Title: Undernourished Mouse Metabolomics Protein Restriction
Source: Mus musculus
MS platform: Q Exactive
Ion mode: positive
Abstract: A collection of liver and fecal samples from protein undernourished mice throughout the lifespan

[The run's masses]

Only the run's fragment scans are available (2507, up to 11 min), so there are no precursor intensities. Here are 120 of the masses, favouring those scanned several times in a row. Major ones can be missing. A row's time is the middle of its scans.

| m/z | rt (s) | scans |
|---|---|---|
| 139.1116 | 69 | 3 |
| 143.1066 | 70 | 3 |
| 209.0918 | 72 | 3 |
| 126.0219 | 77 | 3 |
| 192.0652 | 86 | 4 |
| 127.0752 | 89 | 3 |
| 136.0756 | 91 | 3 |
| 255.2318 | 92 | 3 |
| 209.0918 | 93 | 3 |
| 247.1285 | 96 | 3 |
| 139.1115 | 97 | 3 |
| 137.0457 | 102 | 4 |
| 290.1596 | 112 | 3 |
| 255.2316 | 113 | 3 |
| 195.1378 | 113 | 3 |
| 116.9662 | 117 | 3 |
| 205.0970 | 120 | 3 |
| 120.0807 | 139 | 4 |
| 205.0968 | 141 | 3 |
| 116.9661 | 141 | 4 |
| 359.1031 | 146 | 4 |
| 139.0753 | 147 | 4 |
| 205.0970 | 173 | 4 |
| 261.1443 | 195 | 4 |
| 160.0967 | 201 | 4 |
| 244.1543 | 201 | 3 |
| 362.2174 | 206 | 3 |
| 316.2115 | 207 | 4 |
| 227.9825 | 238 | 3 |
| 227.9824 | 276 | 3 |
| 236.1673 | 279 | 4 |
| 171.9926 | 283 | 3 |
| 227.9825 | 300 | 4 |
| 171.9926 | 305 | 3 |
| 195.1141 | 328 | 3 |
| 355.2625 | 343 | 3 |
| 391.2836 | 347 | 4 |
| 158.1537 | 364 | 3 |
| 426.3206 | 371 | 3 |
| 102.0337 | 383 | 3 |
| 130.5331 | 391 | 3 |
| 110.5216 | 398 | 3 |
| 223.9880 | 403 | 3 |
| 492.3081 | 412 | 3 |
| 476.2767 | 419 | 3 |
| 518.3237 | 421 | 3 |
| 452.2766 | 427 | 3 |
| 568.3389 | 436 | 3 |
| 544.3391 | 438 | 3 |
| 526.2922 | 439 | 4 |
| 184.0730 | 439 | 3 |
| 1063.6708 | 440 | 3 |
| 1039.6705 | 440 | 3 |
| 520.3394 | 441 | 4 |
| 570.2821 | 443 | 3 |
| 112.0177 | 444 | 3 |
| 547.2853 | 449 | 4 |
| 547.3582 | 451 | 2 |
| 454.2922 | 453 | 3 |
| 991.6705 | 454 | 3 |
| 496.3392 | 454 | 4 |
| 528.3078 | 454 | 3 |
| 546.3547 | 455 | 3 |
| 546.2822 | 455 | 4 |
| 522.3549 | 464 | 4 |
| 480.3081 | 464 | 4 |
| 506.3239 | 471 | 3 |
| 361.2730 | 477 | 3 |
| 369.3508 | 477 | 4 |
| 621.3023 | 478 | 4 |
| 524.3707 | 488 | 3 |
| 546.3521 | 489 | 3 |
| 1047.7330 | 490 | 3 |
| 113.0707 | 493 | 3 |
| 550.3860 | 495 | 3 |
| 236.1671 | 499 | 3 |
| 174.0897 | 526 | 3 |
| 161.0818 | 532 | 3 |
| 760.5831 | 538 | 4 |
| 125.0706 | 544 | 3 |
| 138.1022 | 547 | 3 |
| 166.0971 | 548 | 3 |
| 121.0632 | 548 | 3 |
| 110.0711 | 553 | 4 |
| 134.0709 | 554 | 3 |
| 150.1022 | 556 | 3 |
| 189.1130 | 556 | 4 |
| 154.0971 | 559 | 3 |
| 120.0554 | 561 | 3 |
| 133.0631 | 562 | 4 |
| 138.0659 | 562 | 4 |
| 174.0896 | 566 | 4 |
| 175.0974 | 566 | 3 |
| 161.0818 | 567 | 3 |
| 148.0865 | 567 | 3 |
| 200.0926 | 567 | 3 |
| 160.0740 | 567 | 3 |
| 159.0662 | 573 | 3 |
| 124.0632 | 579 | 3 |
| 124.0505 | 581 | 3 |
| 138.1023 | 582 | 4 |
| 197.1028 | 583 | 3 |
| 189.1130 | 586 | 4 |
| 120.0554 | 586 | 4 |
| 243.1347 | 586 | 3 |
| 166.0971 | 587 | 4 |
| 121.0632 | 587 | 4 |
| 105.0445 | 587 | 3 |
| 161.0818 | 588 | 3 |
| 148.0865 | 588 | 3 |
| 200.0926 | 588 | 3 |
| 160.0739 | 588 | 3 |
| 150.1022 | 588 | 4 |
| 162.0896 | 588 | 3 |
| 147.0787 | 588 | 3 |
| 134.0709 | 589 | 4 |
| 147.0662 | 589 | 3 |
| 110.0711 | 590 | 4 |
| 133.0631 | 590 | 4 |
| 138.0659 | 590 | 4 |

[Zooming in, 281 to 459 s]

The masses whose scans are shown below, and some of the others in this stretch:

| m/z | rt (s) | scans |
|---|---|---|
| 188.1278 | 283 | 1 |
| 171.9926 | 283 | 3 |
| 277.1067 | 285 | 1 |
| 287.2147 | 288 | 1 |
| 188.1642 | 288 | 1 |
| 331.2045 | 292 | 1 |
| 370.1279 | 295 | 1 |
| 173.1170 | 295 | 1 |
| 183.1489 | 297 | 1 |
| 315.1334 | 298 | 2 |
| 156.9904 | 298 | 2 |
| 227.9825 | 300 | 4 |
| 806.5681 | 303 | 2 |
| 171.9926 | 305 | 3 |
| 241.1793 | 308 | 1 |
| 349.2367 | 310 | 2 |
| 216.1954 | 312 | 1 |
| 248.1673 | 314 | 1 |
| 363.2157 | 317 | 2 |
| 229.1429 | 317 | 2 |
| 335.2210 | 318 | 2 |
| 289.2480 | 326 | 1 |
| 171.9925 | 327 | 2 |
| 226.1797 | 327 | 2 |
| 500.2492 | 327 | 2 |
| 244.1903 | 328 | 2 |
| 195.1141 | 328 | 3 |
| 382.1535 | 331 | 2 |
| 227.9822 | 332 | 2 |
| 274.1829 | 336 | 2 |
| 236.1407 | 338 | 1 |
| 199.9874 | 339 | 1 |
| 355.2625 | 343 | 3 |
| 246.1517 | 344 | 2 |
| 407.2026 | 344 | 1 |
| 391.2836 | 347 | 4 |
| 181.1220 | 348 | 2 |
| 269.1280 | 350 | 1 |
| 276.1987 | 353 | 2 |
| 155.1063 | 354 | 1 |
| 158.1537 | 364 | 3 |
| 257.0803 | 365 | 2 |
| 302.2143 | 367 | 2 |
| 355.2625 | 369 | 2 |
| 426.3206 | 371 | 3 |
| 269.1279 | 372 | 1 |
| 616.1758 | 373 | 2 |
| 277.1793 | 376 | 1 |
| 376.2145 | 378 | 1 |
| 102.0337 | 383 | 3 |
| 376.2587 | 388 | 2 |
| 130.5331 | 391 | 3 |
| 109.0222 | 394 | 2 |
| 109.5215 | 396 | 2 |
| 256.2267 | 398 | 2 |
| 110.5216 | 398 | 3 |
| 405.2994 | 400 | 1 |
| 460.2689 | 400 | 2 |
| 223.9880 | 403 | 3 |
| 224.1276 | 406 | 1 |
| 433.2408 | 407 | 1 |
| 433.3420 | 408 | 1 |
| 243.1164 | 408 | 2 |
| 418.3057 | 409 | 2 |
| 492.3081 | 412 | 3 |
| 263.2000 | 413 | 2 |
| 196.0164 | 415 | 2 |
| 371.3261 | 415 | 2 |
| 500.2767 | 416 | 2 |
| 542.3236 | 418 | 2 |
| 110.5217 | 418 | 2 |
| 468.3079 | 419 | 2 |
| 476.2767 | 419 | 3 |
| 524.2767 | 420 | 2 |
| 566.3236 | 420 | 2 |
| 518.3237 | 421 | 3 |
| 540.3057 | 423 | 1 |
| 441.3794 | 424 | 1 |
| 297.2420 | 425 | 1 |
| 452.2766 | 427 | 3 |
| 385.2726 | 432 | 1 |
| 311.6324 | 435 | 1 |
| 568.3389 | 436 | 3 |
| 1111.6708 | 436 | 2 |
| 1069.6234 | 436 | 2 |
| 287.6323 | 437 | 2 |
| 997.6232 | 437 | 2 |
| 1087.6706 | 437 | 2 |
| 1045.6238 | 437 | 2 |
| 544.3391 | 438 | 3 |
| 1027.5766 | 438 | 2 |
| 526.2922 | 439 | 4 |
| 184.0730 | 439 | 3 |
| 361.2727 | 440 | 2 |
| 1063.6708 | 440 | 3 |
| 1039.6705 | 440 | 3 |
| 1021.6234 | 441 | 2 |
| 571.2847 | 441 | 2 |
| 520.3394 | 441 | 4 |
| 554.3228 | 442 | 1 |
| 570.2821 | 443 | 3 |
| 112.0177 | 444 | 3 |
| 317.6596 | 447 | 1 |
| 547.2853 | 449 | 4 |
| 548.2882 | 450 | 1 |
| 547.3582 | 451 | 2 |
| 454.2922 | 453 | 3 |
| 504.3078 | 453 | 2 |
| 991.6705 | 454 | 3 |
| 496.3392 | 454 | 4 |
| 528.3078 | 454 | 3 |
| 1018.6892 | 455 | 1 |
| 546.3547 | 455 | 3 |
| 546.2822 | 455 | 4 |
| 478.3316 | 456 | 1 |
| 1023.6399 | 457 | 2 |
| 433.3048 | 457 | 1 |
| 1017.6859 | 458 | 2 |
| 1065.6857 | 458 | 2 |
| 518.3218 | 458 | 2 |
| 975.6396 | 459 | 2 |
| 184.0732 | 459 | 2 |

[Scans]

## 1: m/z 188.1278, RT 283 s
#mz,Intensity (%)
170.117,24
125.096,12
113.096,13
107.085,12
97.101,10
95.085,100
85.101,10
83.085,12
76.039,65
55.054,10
Ion formula C9H18NO3+; adduct and structure open.
Peak assignments: 55.054 C4H7+; 76.039 C2H6NO2+; 83.085 C6H11+; 85.101 C6H13+; 95.085 C7H11+; 97.101 C7H13+; 107.085 C8H11+; 113.096 C7H13O+; 125.096 C8H13O+; 170.117 C9H16NO2+

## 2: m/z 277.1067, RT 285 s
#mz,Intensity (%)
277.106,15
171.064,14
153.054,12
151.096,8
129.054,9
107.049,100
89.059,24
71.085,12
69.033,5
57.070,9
Likely formula C15H16O5 ([M+H]+, ion C15H17O5+).
Chance of each structure for C15H16O5 [M+H]+: O=C(CCc1ccc(O)cc1)C1=C(O)CC(O)CC1=O (in silico) (16%); something else (84%)
Peak assignments: 57.070 C4H9+; 69.033 C4H5O+; 71.085 C5H11+; 89.059 C4H9O2+; 107.049 C7H7O+; 129.054 C6H9O3+; 153.054 C8H9O3+; 171.064 C8H11O4+; 277.106 C15H17O5+ (precursor)

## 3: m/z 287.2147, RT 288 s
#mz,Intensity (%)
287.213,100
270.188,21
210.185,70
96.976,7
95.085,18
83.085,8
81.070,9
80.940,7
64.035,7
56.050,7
Ion formula C15H31N2OS+; adduct and structure open.
Peak assignments: 56.050 C3H6N+; 81.070 C6H9+; 83.085 C6H11+; 95.085 C7H11+; 210.185 C13H24NO+; 270.188 C15H28NOS+; 287.213 C15H31N2OS+ (precursor)

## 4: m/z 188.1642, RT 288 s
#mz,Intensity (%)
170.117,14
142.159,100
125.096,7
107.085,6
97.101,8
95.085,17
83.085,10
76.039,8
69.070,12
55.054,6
Tentatively 2-Aminodecanoic acid, CCCCCCCCC(N)C(=O)O (C10H21NO2, [M+H]+).
Chance of each structure for C10H21NO2 [M+H]+: 2-Aminodecanoic acid, CCCCCCCCC(N)C(=O)O (63%); 2-amino-8-methylnonanoic acid, CC(C)CCCCCC(N)C(=O)O (3%); something else (34%)
Peak assignments: 55.054 C4H7+; 69.070 C5H9+; 76.039 C2H6NO2+; 83.085 C6H11+; 95.085 C7H11+; 97.101 C7H13+; 107.085 C8H11+; 125.096 C8H13O+; 142.159 C9H20N+

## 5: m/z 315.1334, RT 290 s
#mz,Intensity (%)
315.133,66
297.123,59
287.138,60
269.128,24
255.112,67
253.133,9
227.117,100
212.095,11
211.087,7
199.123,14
Tentatively C=CC1=C(C)C(=O)NC1=Cc1[nH]c(C=O)c(CCC(=O)O)c1C or a related isomer (C17H18N2O4, [M+H]+).
Chance of each structure for C17H18N2O4 [M+H]+: C=CC1=C(C)C(=O)NC1=Cc1[nH]c(C=O)c(CCC(=O)O)c1C (23%); C=CC1=C(C)C(=Cc2[nH]c(C=O)c(CCC(=O)O)c2C)NC1=O (23%); something else (54%)
Peak assignments: 199.123 C13H15N2+; 211.087 C13H11N2O+; 227.117 C14H15N2O+; 253.133 C16H17N2O+; 255.112 C15H15N2O2+; 269.128 C16H17N2O2+; 287.138 C16H19N2O3+; 297.123 C17H17N2O3+; 315.133 C17H19N2O4+ (precursor)

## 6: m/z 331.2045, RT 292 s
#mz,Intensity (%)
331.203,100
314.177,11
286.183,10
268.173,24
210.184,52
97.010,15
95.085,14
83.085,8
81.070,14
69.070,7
Likely formula C16H30N2O3S ([M+H]+, ion C16H31N2O3S+).
Peak assignments: 69.070 C5H9+; 81.070 C6H9+; 83.085 C6H11+; 95.085 C7H11+; 97.010 C5H5S+; 210.184 C13H24NO+; 268.173 C15H26NOS+; 286.183 C15H28NO2S+; 314.177 C16H28NO3S+; 331.203 C16H31N2O3S+ (precursor)

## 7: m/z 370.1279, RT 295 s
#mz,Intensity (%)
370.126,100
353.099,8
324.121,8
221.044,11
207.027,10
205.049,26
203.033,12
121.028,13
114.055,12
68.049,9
Tentative composition C20H20NO6+.
Peak assignments: 68.049 C4H6N+; 114.055 C5H8NO2+; 121.028 C7H5O2+; 203.033 C11H7O4+; 205.049 C11H9O4+; 221.044 C11H9O5+; 324.121 C19H18NO4+; 370.126 C20H20NO6+ (precursor)

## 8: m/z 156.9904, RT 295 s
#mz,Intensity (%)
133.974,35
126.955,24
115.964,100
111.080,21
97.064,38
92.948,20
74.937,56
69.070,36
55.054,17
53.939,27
Reads as inorganic or metal-containing ion. A better scan would help confirm this.

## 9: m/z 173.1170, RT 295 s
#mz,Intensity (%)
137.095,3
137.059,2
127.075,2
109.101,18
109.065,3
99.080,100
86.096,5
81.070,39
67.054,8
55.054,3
Likely formula C9H16O3 ([M+H]+, ion C9H17O3+).
Peak assignments: 67.054 C5H7+; 81.070 C6H9+; 99.080 C6H11O+; 109.101 C8H13+

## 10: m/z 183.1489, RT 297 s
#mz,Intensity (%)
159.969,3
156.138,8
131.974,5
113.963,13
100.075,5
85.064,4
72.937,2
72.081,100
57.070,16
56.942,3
Likely formula C10H18N2O ([M+H]+, ion C10H19N2O+).
Peak assignments: 57.070 C4H9+; 72.081 C4H10N+; 100.075 C5H10NO+; 156.138 C9H18NO+

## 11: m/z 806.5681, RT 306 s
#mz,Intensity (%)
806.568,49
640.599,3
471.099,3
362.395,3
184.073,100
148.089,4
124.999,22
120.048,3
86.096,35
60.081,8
Lipid: PC 38:6 (C46H80NO8P, [M+H]+). Sum composition; the individual chains are not resolved.
Peak assignments: 60.081 C3H10N+; 86.096 C5H12N+; 124.999 C2H6O4P+; 184.073 C5H15NO4P+; 806.568 C46H81NO8P+ (precursor)

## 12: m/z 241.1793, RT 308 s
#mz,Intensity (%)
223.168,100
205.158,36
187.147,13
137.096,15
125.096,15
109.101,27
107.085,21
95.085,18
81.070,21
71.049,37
Likely formula C14H24O3 ([M+H]+, ion C14H25O3+).
Peak assignments: 71.049 C4H7O+; 81.070 C6H9+; 95.085 C7H11+; 107.085 C8H11+; 109.101 C8H13+; 125.096 C8H13O+; 137.096 C9H13O+; 187.147 C14H19+; 205.158 C14H21O+; 223.168 C14H23O2+

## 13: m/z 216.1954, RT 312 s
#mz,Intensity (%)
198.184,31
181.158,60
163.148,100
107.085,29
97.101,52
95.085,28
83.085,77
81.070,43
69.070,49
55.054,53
Ion formula C12H26NO2+; adduct and structure open.
Peak assignments: 55.054 C4H7+; 69.070 C5H9+; 81.070 C6H9+; 83.085 C6H11+; 95.085 C7H11+; 97.101 C7H13+; 107.085 C8H11+; 163.148 C12H19+; 181.158 C12H21O+; 198.184 C12H24NO+

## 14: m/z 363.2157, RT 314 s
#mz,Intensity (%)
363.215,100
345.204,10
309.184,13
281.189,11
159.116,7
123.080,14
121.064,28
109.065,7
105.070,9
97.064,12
Likely formula C21H30O5 ([M+H]+, ion C21H31O5+).
Chance of each structure for C21H30O5 [M+H]+: Hydrocortisone, CC12CCC(=O)C=C1CCC1C2C(O)CC2(C)C1CCC2(O)C(=O)CO (13%); 6-Hydroxycorticosterone, CC12CCC(=O)C=C1C(O)CC1C2C(O)CC2(C)C(C(=O)CO)CCC12 (7%); CC12CCC(=O)C=C1CCC1C2C(O)CC2(C=O)C(C(O)CO)CCC12 (6%); CC12CCC(=O)C=C1CCC1C2C(O)CC2(C)C(C(=O)C(O)O)CCC12 (5%); something else (69%)
Peak assignments: 97.064 C6H9O+; 105.070 C8H9+; 109.065 C7H9O+; 121.064 C8H9O+; 123.080 C8H11O+; 159.116 C12H15+; 281.189 C20H25O+; 309.184 C21H25O2+; 345.204 C21H29O4+; 363.215 C21H31O5+ (precursor)

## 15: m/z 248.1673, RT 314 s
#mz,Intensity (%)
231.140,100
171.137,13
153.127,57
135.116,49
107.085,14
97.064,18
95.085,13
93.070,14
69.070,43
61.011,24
Ion formula C12H26NO2S+; adduct and structure open.
Peak assignments: 61.011 C2H5S+; 69.070 C5H9+; 93.070 C7H9+; 95.085 C7H11+; 97.064 C6H9O+; 107.085 C8H11+; 135.116 C10H15+; 153.127 C10H17O+; 171.137 C10H19O2+; 231.140 C12H23O2S+

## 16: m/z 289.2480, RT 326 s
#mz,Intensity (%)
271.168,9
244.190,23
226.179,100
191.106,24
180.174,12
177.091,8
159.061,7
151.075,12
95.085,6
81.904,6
Tentative composition C15H33N2O3+.
Peak assignments: 95.085 C7H11+; 151.075 C9H11O2+; 180.174 C12H22N+; 226.179 C13H24NO2+; 244.190 C13H26NO3+

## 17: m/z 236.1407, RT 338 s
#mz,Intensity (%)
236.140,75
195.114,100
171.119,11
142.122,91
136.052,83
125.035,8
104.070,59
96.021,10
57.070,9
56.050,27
Tentative composition C10H23NO3P+. Another ion of the same compound would help confirm this.
Peak assignments: 56.050 C3H6N+; 57.070 C4H9+; 125.035 C3H10O3P+; 195.114 C8H20O3P+; 236.140 C10H23NO3P+ (precursor)

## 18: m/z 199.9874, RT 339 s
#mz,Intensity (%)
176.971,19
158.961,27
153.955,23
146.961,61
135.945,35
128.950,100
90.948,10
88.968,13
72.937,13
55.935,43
Reads as inorganic or metal-containing ion.

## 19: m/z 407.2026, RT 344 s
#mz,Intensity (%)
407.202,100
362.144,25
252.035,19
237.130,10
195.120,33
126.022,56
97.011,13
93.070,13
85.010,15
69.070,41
Likely formula C18H34N2O4S2 ([M+H]+, ion C18H35N2O4S2+). A better scan would help confirm this.
Peak assignments: 69.070 C5H9+; 85.010 C4H5S+; 93.070 C7H9+; 97.011 C5H5S+; 126.022 C2H8NO3S+; 195.120 C12H19S+; 237.130 C14H21OS+; 252.035 C8H14NO4S2+; 362.144 C16H28NO4S2+; 407.202 C18H35N2O4S2+ (precursor)

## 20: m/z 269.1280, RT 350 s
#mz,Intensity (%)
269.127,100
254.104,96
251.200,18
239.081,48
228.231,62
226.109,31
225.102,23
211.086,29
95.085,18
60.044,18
Likely formula C16H16N2O2 ([M+H]+, ion C16H17N2O2+).
Peak assignments: 60.044 C2H6NO+; 95.085 C7H11+; 211.086 C13H11N2O+; 225.102 C14H13N2O+; 226.109 C14H14N2O+•; 239.081 C14H11N2O2+; 254.104 C15H14N2O2+•; 269.127 C16H17N2O2+ (precursor)

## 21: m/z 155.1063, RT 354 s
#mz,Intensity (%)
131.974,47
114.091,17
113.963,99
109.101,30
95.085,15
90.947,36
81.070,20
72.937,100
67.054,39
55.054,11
Likely formula C9H14O2 ([M+H]+, ion C9H15O2+). Some main peaks are unassigned, so the spectrum may be mixed.

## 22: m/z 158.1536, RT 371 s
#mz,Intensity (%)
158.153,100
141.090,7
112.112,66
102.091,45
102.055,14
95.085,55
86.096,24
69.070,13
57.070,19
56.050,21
Likely formula C9H19NO ([M+H]+, ion C9H20NO+).
Chance of each structure for C9H19NO [M+H]+: N,N-dibutylformamide, CCCCN(C=O)CCCC (11%); something else (89%)
Peak assignments: 56.050 C3H6N+; 57.070 C4H9+; 69.070 C5H9+; 86.096 C5H12N+; 95.085 C7H11+; 102.091 C5H12NO+; 112.112 C7H14N+; 158.153 C9H20NO+ (precursor)

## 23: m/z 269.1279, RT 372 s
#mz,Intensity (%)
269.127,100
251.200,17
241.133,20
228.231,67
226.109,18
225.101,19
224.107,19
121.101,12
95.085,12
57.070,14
Tentative composition C16H17N2O2+.
Peak assignments: 57.070 C4H9+; 95.085 C7H11+; 121.101 C9H13+; 224.107 C15H14NO+; 225.101 C14H13N2O+; 226.109 C14H14N2O+•; 241.133 C15H17N2O+; 269.127 C16H17N2O2+ (precursor)

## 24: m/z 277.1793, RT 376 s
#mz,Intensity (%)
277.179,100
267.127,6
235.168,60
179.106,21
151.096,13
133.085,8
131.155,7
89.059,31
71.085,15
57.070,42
Likely formula C17H24O3 ([M+H]+, ion C17H25O3+).
Chance of each structure for C17H24O3 [M+H]+: (2,6-ditert-butyl-4-formylphenyl) acetate, CC(=O)Oc1c(C(C)(C)C)cc(C=O)cc1C(C)(C)C (20%); (2,4-ditert-butyl-6-formylphenyl) acetate, CC(=O)Oc1c(C=O)cc(C(C)(C)C)cc1C(C)(C)C (5%); (3,6-ditert-butyl-2-formylphenyl) acetate, CC(=O)Oc1c(C(C)(C)C)ccc(C(C)(C)C)c1C=O (3%); CC(=O)OC=C1C=C(C(C)(C)C)C(=O)C(C(C)(C)C)=C1 (3%); something else (69%)
Peak assignments: 57.070 C4H9+; 71.085 C5H11+; 179.106 C11H15O2+; 235.168 C15H23O2+; 277.179 C17H25O3+ (precursor)

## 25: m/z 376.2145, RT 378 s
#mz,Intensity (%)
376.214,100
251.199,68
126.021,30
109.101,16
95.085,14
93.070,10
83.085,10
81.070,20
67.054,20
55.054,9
A weak lead: FA 16:2;O amide of taurine, C18H33NO5S, [M+H]+.
Peak assignments: 55.054 C4H7+; 67.054 C5H7+; 81.070 C6H9+; 83.085 C6H11+; 93.070 C7H9+; 95.085 C7H11+; 109.101 C8H13+; 126.021 C2H8NO3S+; 251.199 C16H27O2+; 376.214 C18H34NO5S+ (precursor)

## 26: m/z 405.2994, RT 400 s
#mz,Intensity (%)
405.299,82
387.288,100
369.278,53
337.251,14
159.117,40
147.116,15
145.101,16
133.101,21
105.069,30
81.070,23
[M+H]+ of C25H40O4; probably COC(=O)CCC(C)C1CCC2C3CC(=O)C4CC(O)CCC4(C)C3CCC12C or a near isomer.
Chance of each structure for C25H40O4 [M+H]+: COC(=O)CCC(C)C1CCC2C3CC(=O)C4CC(O)CCC4(C)C3CCC12C (18%); COC(=O)CCC(C)C1CCC2C3C(=O)CC4CC(O)CCC4(C)C3CCC12C (11%); COC(=O)CCC(C)C1CCC2C3CCC4CC(O)CCC4(C)C34OC4CC12C (6%); COC(=O)CCC(C)C1CCC2C3CCC4COC(=O)CCC4(C)C3CCC12C (3%); COC(=O)CCC(C)C1CCC2C3CCC4CC(=O)CCC4(C)C3CC(O)C12C (3%); something else (59%)
Peak assignments: 81.070 C6H9+; 105.069 C8H9+; 133.101 C10H13+; 145.101 C11H13+; 147.116 C11H15+; 159.117 C12H15+; 337.251 C24H33O+; 369.278 C25H37O2+; 387.288 C25H39O3+; 405.299 C25H41O4+ (precursor)

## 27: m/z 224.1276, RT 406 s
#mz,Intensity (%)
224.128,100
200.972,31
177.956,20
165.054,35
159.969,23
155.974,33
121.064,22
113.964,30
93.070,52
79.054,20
Ion formula C12H18NO3+; adduct and structure open.

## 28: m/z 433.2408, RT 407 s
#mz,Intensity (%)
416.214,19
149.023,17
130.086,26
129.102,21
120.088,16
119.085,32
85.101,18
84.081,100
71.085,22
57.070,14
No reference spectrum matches. Tentative formulas, best first: C17H33N6O7+ 0.26; C20H34N4NaO5+ 0.10. Neutral losses: NH3 to 416.214. By mass alone: 130.086 C6H12NO2+, 129.102 C6H13N2O+, 119.085 C9H11+, 85.101 C6H13+, 84.081 C5H10N+, 71.085 C5H11+, 57.070 C4H9+. Commonly read as 84.081 (lysine or pipecolate immonium), though other structures fit.

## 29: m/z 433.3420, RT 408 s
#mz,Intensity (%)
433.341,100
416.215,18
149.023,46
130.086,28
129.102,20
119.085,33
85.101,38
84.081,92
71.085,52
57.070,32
Likely formula C26H44N2O3 ([M+H]+, ion C26H45N2O3+).
Peak assignments: 57.070 C4H9+; 71.085 C5H11+; 84.081 C5H10N+; 85.101 C6H13+; 119.085 C9H11+; 129.102 C6H13N2O+; 130.086 C6H12NO2+; 149.023 C8H5O3+; 433.341 C26H45N2O3+ (precursor)

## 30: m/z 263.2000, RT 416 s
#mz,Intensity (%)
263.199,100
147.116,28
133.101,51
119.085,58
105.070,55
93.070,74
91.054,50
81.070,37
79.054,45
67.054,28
A weak lead: FA 17:3;O, C17H28O3, [M+H-H2O]+.
Peak assignments: 67.054 C5H7+; 79.054 C6H7+; 81.070 C6H9+; 91.054 C7H7+; 93.070 C7H9+; 105.070 C8H9+; 119.085 C9H11+; 133.101 C10H13+; 147.116 C11H15+; 263.199 C17H27O2+ (precursor)

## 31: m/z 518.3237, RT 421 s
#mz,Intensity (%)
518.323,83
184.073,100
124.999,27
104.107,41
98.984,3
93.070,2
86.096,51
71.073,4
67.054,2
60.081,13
[M+H]+ of LPC 18:3, C26H48NO7P (rule-based lipid annotation).
Peak assignments: 60.081 C3H10N+; 86.096 C5H12N+; 104.107 C5H14NO+; 124.999 C2H6O4P+; 184.073 C5H15NO4P+; 518.323 C26H49NO7P+ (precursor)

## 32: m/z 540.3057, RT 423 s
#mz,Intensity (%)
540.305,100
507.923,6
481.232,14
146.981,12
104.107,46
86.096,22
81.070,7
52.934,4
Elutes with scan 31, and together they fit one molecule, C26H48NO7P, as [M+H]+ there and [M+Na]+ here. The ion is then C26H48NNaO7P+.
Peak assignments: 81.070 C6H9+; 86.096 C5H12N+; 104.107 C5H14NO+; 146.981 C2H5NaO4P+; 481.232 C23H39NaO7P+; 540.305 C26H48NNaO7P+ (precursor)

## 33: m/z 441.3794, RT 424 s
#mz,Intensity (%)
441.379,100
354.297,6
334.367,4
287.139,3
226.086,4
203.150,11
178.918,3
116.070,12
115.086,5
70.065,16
Likely formula C24H48N4O3 ([M+H]+, ion C24H49N4O3+).
Chance of each structure for C24H48N4O3 [M+H]+: CCCCCCCCCCCCCCCC(=O)NC(CCCN=C(N)N)C(=O)OCC (9%); CCCCCCCCCCCCCCCC(=O)NC(CCCN=C(N)N(C)C)C(=O)O (in silico) (3%); something else (88%)
Peak assignments: 70.065 C4H8N+; 115.086 C5H11N2O+; 116.070 C5H10NO2+; 203.150 C8H19N4O2+; 441.379 C24H49N4O3+ (precursor)

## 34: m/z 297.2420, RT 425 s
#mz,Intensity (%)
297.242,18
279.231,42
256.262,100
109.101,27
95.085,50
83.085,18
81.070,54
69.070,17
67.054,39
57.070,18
Ion formula C18H33O3+; adduct and structure open.
Peak assignments: 57.070 C4H9+; 67.054 C5H7+; 69.070 C5H9+; 81.070 C6H9+; 83.085 C6H11+; 95.085 C7H11+; 109.101 C8H13+; 279.231 C18H31O2+; 297.242 C18H33O3+ (precursor)

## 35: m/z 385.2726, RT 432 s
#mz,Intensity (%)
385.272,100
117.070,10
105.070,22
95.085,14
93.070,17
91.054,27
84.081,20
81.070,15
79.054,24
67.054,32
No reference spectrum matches. Formula: undetermined. By mass alone: 117.070 C9H9+, 105.070 C8H9+, 95.085 C7H11+, 93.070 C7H9+, 91.054 C7H7+, 84.081 C5H10N+, 81.070 C6H9+, 79.054 C6H7+, 67.054 C5H7+. Commonly read as 91.054 (benzyl or tropylium), 84.081 (lysine or pipecolate immonium), though other structures fit.

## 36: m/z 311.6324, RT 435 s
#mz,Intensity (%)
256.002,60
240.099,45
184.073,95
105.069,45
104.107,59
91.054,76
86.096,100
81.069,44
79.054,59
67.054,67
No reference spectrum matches. Formula: undetermined. By mass alone: 105.069 C8H9+, 104.107 C5H14NO+, 91.054 C7H7+, 86.096 C5H12N+, 81.069 C6H9+, 79.054 C6H7+, 67.054 C5H7+. Commonly read as 104.107 (choline), 91.054 (benzyl or tropylium), though other structures fit.

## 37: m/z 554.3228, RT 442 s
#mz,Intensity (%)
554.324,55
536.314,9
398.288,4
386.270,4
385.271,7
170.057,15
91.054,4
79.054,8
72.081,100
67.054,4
Likely formula C29H48NO7P ([M+H]+, ion C29H49NO7P+). A better scan would help confirm this.
Chance of each structure for C29H48NO7P [M+H]+: CCC=CCC=CCC=CCC=CCC=CCC=CCCC(=O)OCC(O)COP(=O)(O)OCCN(C)C (in silico) (9%); CCC=CCC=CCC=CCC=CCC=CCC=CCCC(=O)OC(CO)COP(=O)(O)OCCN(C)C (in silico) (5%); something else (86%)
Peak assignments: 72.081 C4H10N+; 79.054 C6H7+; 91.054 C7H7+; 170.057 C4H13NO4P+; 554.324 C29H49NO7P+ (precursor)

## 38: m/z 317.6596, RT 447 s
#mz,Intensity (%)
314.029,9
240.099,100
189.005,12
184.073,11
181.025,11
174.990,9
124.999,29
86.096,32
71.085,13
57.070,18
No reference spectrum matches. Formula: undetermined. By mass alone: 86.096 C5H12N+, 71.085 C5H11+, 57.070 C4H9+.

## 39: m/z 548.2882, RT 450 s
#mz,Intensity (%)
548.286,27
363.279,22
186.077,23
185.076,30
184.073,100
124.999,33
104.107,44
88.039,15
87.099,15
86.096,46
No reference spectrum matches. Formula: undetermined. By mass alone: 104.107 C5H14NO+, 88.039 C3H6NO2+, 86.096 C5H12N+. Commonly read as 104.107 (choline), though other structures fit.

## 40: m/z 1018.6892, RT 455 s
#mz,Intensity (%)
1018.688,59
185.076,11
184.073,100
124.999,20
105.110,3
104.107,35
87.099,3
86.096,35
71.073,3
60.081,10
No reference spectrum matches. Formula: undetermined. By mass alone: 104.107 C5H14NO+, 86.096 C5H12N+, 60.081 C3H10N+. Commonly read as 104.107 (choline), though other structures fit.

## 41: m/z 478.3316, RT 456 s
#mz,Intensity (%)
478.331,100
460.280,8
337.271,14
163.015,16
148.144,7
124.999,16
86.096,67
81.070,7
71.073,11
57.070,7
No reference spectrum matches. Formula: undetermined. By mass alone: 148.144 C6H18N3O+, 86.096 C5H12N+, 81.070 C6H9+, 57.070 C4H9+. Commonly read as 86.096 (leucine or isoleucine immonium), though other structures fit.

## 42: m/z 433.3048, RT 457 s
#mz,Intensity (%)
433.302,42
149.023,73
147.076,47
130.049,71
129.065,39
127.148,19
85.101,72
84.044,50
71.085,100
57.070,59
Likely formula C25H40N2O4 ([M+H]+, ion C25H41N2O4+).
Peak assignments: 57.070 C4H9+; 71.085 C5H11+; 84.044 C4H6NO+; 85.101 C6H13+; 127.148 C9H19+; 129.065 C5H9N2O2+; 130.049 C5H8NO3+; 147.076 C5H11N2O3+; 149.023 C8H5O3+; 433.302 C25H41N2O4+ (precursor)

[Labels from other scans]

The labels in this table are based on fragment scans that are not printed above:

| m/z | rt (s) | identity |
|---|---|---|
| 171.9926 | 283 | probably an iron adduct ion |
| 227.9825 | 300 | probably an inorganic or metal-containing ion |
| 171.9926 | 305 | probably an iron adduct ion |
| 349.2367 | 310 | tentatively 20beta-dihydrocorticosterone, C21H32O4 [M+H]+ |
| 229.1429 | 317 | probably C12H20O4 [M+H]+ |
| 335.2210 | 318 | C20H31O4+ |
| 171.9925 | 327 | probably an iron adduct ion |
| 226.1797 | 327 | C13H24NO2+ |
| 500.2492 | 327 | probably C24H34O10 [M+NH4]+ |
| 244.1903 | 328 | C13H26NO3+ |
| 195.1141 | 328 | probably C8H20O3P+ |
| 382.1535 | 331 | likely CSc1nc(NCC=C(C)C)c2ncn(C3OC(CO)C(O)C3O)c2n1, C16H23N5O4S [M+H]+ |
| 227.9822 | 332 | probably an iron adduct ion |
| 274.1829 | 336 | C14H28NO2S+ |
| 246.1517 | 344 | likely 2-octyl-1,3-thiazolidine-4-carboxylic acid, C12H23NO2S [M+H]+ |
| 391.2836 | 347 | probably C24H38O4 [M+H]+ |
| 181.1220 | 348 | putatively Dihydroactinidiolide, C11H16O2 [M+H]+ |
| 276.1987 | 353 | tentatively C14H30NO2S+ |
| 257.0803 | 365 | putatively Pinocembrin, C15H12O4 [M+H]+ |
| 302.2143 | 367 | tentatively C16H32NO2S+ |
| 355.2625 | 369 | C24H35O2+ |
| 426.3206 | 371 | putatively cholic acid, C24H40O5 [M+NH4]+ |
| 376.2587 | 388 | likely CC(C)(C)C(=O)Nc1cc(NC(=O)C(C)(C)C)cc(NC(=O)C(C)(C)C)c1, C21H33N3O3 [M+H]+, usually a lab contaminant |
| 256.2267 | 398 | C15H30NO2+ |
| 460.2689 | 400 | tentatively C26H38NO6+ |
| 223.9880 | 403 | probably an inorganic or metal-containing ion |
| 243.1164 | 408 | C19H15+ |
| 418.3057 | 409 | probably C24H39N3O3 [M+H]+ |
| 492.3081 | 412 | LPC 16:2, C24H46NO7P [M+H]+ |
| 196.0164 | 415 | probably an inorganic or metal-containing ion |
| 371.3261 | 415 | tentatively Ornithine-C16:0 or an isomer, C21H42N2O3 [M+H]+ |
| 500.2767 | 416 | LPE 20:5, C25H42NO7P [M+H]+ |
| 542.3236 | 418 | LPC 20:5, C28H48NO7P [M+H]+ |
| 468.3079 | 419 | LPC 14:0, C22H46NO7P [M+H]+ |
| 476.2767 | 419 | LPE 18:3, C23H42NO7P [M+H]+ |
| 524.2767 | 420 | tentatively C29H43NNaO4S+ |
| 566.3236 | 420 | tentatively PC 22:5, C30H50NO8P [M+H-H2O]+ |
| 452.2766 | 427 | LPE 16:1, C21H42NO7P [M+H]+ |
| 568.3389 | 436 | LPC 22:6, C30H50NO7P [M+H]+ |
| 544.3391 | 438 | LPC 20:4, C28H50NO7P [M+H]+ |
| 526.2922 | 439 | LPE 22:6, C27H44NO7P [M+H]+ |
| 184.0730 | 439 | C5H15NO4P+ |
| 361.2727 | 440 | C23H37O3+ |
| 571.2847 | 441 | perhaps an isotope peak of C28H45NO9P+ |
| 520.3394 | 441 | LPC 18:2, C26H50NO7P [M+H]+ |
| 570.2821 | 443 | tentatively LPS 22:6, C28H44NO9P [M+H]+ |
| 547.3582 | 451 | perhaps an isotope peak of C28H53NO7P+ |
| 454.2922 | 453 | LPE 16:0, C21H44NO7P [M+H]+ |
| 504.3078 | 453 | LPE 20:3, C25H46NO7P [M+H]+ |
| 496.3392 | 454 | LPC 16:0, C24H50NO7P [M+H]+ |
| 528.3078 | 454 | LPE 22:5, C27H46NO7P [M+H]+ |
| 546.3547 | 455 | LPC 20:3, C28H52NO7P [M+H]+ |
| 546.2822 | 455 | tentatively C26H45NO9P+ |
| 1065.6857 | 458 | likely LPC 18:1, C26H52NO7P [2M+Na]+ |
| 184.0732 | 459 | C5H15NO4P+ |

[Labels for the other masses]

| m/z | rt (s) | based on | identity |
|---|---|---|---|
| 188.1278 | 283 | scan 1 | C9H18NO3+ |
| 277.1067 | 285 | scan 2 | probably C15H16O5 [M+H]+ |
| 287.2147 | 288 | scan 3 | C15H31N2OS+ |
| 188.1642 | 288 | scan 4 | tentatively 2-Aminodecanoic acid, C10H21NO2 [M+H]+ |
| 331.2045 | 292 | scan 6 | probably C16H30N2O3S [M+H]+ |
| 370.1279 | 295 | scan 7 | tentatively C20H20NO6+ |
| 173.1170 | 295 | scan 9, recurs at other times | probably C9H16O3 [M+H]+ (perhaps background, or a peak's tail) |
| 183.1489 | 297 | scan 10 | probably C10H18N2O [M+H]+ |
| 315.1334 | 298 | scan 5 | tentatively C=CC1=C(C)C(=O)NC1=Cc1[nH]c(C=O)c(CCC(=O)O)c1C or an isomer, C17H18N2O4 [M+H]+ |
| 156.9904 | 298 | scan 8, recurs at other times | probably an inorganic or metal-containing ion (perhaps background, or a peak's tail) |
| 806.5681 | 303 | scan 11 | PC 38:6, C46H80NO8P [M+H]+ |
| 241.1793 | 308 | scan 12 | probably C14H24O3 [M+H]+ |
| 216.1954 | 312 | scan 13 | C12H26NO2+ |
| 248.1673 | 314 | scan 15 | C12H26NO2S+ |
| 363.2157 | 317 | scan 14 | probably C21H30O5 [M+H]+ |
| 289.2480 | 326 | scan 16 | tentatively C15H33N2O3+ |
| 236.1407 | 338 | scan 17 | tentatively C10H23NO3P+ |
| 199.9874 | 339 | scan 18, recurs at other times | probably an inorganic or metal-containing ion (perhaps background, or a peak's tail) |
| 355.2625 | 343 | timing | probably [M+H-2H2O]+ of the molecule that gives 391.2836 (C24H38O4) |
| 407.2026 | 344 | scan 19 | probably C18H34N2O4S2 [M+H]+ |
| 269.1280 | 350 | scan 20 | probably C16H16N2O2 [M+H]+ |
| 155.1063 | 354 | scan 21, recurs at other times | probably C9H14O2 [M+H]+ (the spectrum may be mixed) (perhaps background, or a peak's tail) |
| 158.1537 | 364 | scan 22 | probably C9H19NO [M+H]+ |
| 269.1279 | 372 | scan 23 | tentatively C16H17N2O2+ |
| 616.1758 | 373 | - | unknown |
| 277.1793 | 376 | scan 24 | probably C17H24O3 [M+H]+ |
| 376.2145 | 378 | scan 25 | tentatively FA 16:2;O amide of taurine, C18H33NO5S [M+H]+ |
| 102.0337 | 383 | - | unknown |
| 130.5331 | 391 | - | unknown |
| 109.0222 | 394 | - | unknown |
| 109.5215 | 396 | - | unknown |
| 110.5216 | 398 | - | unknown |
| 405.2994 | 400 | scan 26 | likely COC(=O)CCC(C)C1CCC2C3CC(=O)C4CC(O)CCC4(C)C3CCC12C or an isomer, C25H40O4 [M+H]+ |
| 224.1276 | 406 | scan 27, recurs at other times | probably C12H18NO3+ (perhaps background, or a peak's tail) |
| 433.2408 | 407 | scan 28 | unknown |
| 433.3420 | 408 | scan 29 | probably C26H44N2O3 [M+H]+ |
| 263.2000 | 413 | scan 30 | tentatively FA 17:3;O, C17H28O3 [M+H-H2O]+ |
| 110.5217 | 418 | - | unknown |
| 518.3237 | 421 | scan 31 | LPC 18:3, C26H48NO7P [M+H]+ |
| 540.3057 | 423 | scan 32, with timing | probably [M+Na]+ of the molecule that gives 518.3237 (LPC 18:3) |
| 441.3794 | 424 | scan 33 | probably C24H48N4O3 [M+H]+ |
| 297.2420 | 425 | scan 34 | C18H33O3+ |
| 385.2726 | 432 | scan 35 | unknown |
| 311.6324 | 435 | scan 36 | unknown |
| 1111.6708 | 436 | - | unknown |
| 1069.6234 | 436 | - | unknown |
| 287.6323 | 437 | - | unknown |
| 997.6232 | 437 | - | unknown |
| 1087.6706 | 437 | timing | probably [2M+H]+ of the molecule that gives 544.3391 (LPC 20:4) |
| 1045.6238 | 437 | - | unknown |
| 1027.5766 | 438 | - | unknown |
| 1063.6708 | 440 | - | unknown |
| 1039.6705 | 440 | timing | probably [2M+H]+ of the molecule that gives 520.3394 (LPC 18:2) |
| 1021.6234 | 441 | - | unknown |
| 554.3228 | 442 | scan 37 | probably C29H48NO7P [M+H]+ |
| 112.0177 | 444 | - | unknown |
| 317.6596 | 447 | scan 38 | unknown |
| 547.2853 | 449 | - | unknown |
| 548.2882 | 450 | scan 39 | unknown |
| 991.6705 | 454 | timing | probably [2M+H]+ of the molecule that gives 496.3392 (LPC 16:0) |
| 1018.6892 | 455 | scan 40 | unknown |
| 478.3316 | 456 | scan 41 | unknown |
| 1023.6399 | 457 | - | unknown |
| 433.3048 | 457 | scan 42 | probably C25H40N2O4 [M+H]+ |
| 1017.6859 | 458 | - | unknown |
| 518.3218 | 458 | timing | probably [M+Na]+ of the molecule that gives 496.3392 (LPC 16:0) |
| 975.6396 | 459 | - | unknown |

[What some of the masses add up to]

- At 347 s, 2 masses probably come from one molecule, C24H38O4: 391.2836 [M+H]+ and 355.2625 [M+H-2H2O]+.
- At 421 s, 2 masses probably come from one molecule, LPC 18:3 (C26H48NO7P): 518.3237 [M+H]+ and 540.3057 [M+Na]+.
- At 438 s, 2 masses probably come from one molecule, LPC 20:4 (C28H50NO7P): 544.3391 [M+H]+ and 1087.6706 [2M+H]+.
- At 441 s, 2 masses probably come from one molecule, LPC 18:2 (C26H50NO7P): 520.3394 [M+H]+ and 1039.6705 [2M+H]+.
- At 454 s, 3 masses probably come from one molecule, LPC 16:0 (C24H50NO7P): 496.3392 [M+H]+, 518.3218 [M+Na]+ and 991.6705 [2M+H]+.